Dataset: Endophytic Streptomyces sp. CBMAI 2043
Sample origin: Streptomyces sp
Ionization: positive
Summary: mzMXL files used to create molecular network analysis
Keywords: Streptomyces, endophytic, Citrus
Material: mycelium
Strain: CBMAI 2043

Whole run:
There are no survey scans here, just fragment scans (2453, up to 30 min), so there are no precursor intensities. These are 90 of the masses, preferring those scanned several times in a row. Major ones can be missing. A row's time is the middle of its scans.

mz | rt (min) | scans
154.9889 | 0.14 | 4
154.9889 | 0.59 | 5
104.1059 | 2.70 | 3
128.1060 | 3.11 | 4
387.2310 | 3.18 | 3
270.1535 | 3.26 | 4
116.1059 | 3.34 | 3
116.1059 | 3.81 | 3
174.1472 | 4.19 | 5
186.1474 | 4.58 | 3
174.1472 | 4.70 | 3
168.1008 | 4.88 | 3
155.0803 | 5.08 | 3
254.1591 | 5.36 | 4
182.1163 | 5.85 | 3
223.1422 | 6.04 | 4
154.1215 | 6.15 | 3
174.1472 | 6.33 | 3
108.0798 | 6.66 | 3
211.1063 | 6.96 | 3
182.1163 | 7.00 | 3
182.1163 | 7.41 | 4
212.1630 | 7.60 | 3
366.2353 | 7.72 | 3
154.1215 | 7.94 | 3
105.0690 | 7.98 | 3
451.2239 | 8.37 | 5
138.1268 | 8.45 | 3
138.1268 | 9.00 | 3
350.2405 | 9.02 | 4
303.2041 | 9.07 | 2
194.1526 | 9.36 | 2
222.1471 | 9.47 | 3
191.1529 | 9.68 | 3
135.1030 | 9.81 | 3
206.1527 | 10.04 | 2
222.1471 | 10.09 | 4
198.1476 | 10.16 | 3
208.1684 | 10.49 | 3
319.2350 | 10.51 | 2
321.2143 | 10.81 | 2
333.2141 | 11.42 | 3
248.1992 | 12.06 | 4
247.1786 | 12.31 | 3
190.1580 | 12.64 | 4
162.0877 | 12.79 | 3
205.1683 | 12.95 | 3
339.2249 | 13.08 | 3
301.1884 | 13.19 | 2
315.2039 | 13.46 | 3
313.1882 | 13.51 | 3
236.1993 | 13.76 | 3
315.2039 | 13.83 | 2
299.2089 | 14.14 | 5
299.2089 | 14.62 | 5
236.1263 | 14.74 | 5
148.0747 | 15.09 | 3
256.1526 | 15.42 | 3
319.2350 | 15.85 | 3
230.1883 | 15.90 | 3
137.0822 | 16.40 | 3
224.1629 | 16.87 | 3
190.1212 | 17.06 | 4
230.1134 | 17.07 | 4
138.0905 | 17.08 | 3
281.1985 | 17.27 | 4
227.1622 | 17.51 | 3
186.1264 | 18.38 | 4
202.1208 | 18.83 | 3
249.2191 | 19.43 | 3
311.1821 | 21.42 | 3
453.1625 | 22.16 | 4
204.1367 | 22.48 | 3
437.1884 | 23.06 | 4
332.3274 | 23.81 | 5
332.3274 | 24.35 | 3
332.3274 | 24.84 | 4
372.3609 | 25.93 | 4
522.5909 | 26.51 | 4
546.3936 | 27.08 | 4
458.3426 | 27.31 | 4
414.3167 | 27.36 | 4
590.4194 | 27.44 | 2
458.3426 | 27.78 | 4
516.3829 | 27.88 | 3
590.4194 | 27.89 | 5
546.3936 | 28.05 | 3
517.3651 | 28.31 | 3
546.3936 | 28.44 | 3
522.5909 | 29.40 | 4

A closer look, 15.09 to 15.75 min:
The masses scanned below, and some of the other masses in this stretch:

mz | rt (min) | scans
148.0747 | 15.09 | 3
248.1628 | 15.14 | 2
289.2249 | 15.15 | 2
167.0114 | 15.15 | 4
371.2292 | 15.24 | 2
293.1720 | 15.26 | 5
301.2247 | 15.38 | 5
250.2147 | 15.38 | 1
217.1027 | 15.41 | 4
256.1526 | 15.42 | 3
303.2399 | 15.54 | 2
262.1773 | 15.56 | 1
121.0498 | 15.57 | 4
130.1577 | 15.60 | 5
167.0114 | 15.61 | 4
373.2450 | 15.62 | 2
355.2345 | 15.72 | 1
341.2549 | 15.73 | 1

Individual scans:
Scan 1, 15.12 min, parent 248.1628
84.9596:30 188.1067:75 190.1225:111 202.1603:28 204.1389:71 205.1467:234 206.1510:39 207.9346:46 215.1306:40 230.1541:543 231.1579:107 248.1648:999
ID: Ion C15H22NO2+, likely [M+H]+ of C15H21NO2; structure open.
Annotated peaks: m/z 248.1648 C15H22NO2+ precursor; m/z 230.1541 C15H20NO+; m/z 205.1467 C13H19NO+•; m/z 204.1389 C13H18NO+; m/z 190.1225 C12H16NO+; m/z 188.1067 C12H14NO+

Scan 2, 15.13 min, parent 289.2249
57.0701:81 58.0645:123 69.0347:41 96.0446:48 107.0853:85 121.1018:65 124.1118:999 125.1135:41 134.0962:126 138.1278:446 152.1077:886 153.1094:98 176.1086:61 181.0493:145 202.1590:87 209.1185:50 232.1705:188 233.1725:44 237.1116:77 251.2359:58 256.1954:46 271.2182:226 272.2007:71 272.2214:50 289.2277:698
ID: Ion C18H29N2O+, likely [M+H]+ of C18H28N2O; structure open.
Annotated peaks: m/z 289.2277 C18H29N2O+ precursor; m/z 272.2007 C18H26NO+; m/z 271.2182 C18H27N2+; m/z 232.1705 C15H22NO+; m/z 202.1590 C14H20N+; m/z 152.1077 C9H14NO+; m/z 138.1278 C9H16N+; m/z 134.0962 C9H12N+; m/z 124.1118 C8H14N+; m/z 121.1018 C9H13+; m/z 107.0853 C8H11+; m/z 96.0446 C5H6NO+; m/z 58.0645 C3H8N+; m/z 57.0701 C4H9+

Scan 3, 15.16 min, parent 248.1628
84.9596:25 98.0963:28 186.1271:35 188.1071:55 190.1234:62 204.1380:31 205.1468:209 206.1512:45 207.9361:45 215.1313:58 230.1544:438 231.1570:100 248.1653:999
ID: Ion C15H22NO2+, likely [M+H]+ of C15H21NO2; structure open.
Annotated peaks: m/z 248.1653 C15H22NO2+ precursor; m/z 230.1544 C15H20NO+; m/z 215.1313 C14H17NO+•; m/z 205.1468 C13H19NO+•; m/z 204.1380 C13H18NO+; m/z 190.1234 C12H16NO+; m/z 188.1071 C12H14NO+; m/z 186.1271 C13H16N+; m/z 98.0963 C6H12N+

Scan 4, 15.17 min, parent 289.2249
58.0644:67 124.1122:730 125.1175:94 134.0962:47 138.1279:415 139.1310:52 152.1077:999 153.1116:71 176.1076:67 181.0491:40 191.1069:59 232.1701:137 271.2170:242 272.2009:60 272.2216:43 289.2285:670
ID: Ion C18H29N2O+, likely [M+H]+ of C18H28N2O; structure open.
Annotated peaks: m/z 289.2285 C18H29N2O+ precursor; m/z 272.2009 C18H26NO+; m/z 271.2170 C18H27N2+; m/z 232.1701 C15H22NO+; m/z 176.1076 C11H14NO+; m/z 152.1077 C9H14NO+; m/z 138.1279 C9H16N+; m/z 134.0962 C9H12N+; m/z 124.1122 C8H14N+; m/z 58.0644 C3H8N+

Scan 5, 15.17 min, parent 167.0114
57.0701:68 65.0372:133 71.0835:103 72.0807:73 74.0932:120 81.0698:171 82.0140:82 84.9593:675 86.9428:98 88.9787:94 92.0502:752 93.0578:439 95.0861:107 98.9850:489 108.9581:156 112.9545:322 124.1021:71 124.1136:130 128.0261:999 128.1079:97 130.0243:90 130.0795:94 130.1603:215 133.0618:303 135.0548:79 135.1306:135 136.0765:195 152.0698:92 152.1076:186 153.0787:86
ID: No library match. No formula scored well.

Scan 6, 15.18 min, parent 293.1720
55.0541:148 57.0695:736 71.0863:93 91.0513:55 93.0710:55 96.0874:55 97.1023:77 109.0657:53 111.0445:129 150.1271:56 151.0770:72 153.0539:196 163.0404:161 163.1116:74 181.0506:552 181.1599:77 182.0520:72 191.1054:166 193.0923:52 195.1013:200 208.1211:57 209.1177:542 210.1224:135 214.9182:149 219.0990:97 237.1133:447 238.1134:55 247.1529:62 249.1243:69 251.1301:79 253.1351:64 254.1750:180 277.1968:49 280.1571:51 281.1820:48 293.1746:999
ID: Ion formula probably C17H25O4+. A better scan would help confirm this.
Annotated peaks: m/z 293.1746 C17H25O4+ precursor; m/z 237.1133 C13H17O4+; m/z 209.1177 C12H17O3+; m/z 195.1013 C11H15O3+; m/z 181.0506 C9H9O4+; m/z 163.1116 C11H15O+; m/z 153.0539 C8H9O3+; m/z 111.0445 C6H7O2+; m/z 109.0657 C7H9O+; m/z 71.0863 C5H11+; m/z 57.0695 C4H9+; m/z 55.0541 C4H7+

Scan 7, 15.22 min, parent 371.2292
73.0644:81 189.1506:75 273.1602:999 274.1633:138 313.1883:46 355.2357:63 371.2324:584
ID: Ion formula probably C22H31N2O3+.
Annotated peaks: m/z 371.2324 C22H31N2O3+ precursor; m/z 273.1602 C16H21N2O2+; m/z 73.0644 C4H9O+

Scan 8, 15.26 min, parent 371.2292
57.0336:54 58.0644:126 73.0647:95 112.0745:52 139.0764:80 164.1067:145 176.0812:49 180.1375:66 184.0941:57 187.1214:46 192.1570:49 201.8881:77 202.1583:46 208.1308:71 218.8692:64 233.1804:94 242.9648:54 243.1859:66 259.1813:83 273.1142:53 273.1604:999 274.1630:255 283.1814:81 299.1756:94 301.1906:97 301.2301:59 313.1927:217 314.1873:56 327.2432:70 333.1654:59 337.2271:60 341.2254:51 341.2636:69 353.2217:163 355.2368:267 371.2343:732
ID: Ion formula probably C22H31N2O3+.
Annotated peaks: m/z 371.2343 C22H31N2O3+ precursor; m/z 353.2217 C22H29N2O2+; m/z 327.2432 C21H31N2O+; m/z 313.1927 C19H25N2O2+; m/z 301.1906 C18H25N2O2+; m/z 299.1756 C18H23N2O2+; m/z 283.1814 C18H23N2O+; m/z 273.1604 C16H21N2O2+; m/z 259.1813 C16H23N2O+; m/z 243.1859 C16H23N2+; m/z 202.1583 C14H20N+; m/z 180.1375 C11H18NO+; m/z 164.1067 C10H14NO+; m/z 139.0764 C8H11O2+; m/z 73.0647 C4H9O+; m/z 58.0644 C3H8N+; m/z 57.0336 C3H5O+

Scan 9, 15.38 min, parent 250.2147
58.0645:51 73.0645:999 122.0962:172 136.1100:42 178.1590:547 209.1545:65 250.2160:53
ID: Ion C16H28NO+, likely [M+H]+ of C16H27NO; structure open.
Annotated peaks: m/z 250.2160 C16H28NO+ precursor; m/z 178.1590 C12H20N+; m/z 122.0962 C8H12N+; m/z 73.0645 C4H9O+; m/z 58.0645 C3H8N+

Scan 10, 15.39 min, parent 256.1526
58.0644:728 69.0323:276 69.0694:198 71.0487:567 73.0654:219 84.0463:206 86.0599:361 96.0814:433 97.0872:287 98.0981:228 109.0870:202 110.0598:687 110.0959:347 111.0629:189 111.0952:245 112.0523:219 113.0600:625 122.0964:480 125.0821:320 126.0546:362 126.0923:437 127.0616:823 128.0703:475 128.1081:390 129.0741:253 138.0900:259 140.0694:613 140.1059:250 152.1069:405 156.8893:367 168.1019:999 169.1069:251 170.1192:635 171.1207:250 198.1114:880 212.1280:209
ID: Ion formula probably C13H22NO4+.
Annotated peaks: m/z 212.1280 C11H18NO3+; m/z 168.1019 C9H14NO2+; m/z 152.1069 C9H14NO+; m/z 128.0703 C6H10NO2+; m/z 126.0923 C7H12NO+; m/z 126.0546 C6H8NO2+; m/z 122.0964 C8H12N+; m/z 113.0600 C6H9O2+; m/z 110.0959 C7H12N+; m/z 110.0598 C6H8NO+; m/z 96.0814 C6H10N+; m/z 86.0599 C4H8NO+; m/z 73.0654 C4H9O+; m/z 71.0487 C4H7O+; m/z 69.0694 C5H9+; m/z 58.0644 C3H8N+

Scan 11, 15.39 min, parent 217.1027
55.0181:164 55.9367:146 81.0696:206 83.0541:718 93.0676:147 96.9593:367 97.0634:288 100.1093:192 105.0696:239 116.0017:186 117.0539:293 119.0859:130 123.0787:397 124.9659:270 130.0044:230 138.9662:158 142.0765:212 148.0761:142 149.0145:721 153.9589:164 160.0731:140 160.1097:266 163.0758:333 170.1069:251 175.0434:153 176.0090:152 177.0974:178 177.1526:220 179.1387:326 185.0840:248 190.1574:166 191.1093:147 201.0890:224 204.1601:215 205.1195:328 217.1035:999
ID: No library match. No formula scored well. By mass alone: 105.0696 C8H9+, 81.0696 C6H9+, 55.0181 C3H3O+.

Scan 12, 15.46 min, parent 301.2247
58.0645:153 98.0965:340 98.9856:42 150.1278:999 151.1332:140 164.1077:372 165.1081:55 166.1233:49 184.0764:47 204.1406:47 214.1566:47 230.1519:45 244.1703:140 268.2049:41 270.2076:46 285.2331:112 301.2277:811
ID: Ion formula probably C19H29N2O+.
Annotated peaks: m/z 301.2277 C19H29N2O+ precursor; m/z 244.1703 C16H22NO+; m/z 166.1233 C10H16NO+; m/z 164.1077 C10H14NO+; m/z 150.1278 C10H16N+; m/z 98.0965 C6H12N+; m/z 58.0645 C3H8N+

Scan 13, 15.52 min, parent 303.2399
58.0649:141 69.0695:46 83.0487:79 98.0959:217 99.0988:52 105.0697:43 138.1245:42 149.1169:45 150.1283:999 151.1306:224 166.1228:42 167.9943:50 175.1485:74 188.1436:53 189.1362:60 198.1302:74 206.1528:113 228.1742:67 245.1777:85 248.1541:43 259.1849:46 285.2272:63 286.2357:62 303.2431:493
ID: Ion C19H31N2O+, likely [M+H]+ of C19H30N2O; structure open.
Annotated peaks: m/z 303.2431 C19H31N2O+ precursor; m/z 228.1742 C16H22N+; m/z 188.1436 C13H18N+; m/z 175.1485 C13H19+; m/z 166.1228 C10H16NO+; m/z 150.1283 C10H16N+; m/z 105.0697 C8H9+; m/z 98.0959 C6H12N+; m/z 83.0487 C5H7O+; m/z 69.0695 C5H9+; m/z 58.0649 C3H8N+

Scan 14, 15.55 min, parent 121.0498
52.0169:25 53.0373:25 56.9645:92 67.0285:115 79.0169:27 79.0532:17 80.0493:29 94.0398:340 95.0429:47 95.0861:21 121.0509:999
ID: [M+H]+ of C5H4N4; best candidate, uncertain: Purine, c1ncc2nc[nH]c2n1.
Annotated peaks: m/z 121.0509 C5H5N4+ precursor; m/z 94.0398 C4H4N3+; m/z 67.0285 C3H3N2+
Chance of each structure for C5H4N4 [M+H]+: 70% Purine, c1ncc2nc[nH]c2n1; 3% 2,4,7,8-tetrazabicyclo[4.2.1]nona-1(8),2,4,6(9)-tetraene, C1=NC=Nc2cc1[nH]n2; 27% not listed

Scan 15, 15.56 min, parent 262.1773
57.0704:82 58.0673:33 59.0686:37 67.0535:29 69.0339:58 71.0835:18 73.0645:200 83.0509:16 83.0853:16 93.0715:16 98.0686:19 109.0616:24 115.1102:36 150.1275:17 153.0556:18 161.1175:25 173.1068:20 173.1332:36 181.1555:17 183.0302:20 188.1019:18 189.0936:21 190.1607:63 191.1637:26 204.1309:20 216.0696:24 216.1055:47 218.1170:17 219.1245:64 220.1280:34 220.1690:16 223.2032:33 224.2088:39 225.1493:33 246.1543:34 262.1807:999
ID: Ion C16H24NO2+, likely [M+H]+ of C16H23NO2; structure open.

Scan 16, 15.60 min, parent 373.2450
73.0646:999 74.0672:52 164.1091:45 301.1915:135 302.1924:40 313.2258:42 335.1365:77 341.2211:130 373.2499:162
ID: Ion formula probably C22H33N2O3+.
Annotated peaks: m/z 373.2499 C22H33N2O3+ precursor; m/z 341.2211 C21H29N2O2+; m/z 301.1915 C18H25N2O2+; m/z 73.0646 C4H9O+

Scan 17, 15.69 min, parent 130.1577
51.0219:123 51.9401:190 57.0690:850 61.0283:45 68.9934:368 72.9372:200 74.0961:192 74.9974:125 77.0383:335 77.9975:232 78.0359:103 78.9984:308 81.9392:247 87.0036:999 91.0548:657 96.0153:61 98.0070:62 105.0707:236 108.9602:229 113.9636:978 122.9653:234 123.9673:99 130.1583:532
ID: Composition C8H20N+; not identified further. A better scan would help confirm this. Much of the strong signal is not assigned to this ion.

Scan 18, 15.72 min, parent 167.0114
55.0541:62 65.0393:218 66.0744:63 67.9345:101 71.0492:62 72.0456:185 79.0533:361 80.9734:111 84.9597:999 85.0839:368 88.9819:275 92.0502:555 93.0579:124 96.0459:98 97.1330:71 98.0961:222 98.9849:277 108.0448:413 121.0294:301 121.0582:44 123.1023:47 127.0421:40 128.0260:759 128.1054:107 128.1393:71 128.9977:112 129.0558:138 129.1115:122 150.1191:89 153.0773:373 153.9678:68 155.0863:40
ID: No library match. No formula scored well. By mass alone: 71.0492 C4H7O+, 55.0541 C4H7+.

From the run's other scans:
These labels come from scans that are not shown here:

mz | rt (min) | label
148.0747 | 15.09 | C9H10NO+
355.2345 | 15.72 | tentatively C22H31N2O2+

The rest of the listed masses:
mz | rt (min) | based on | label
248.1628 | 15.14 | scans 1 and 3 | probably C15H21NO2 [M+H]+
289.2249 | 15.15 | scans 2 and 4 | probably C18H28N2O [M+H]+
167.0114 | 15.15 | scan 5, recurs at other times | no label (perhaps background, or a peak's tail)
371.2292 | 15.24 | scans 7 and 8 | tentatively C22H31N2O3+
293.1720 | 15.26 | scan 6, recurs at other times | tentatively C17H25O4+ (perhaps background, or a peak's tail)
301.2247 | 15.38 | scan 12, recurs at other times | tentatively C19H29N2O+ (perhaps background, or a peak's tail)
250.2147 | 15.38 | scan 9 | probably C16H27NO [M+H]+
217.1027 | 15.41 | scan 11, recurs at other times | no label (perhaps background, or a peak's tail)
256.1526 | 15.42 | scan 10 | tentatively C13H22NO4+
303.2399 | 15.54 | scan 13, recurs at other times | probably C19H30N2O [M+H]+ (perhaps background, or a peak's tail)
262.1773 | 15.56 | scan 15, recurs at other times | probably C16H23NO2 [M+H]+ (perhaps background, or a peak's tail)
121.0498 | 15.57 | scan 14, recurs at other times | tentatively Purine, C5H4N4 [M+H]+ (perhaps background, or a peak's tail)
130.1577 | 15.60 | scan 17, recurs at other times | probably C8H20N+ (the spectrum may be mixed) (perhaps background, or a peak's tail)
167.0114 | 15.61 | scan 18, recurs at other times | no label (perhaps background, or a peak's tail)
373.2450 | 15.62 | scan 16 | tentatively C22H33N2O3+
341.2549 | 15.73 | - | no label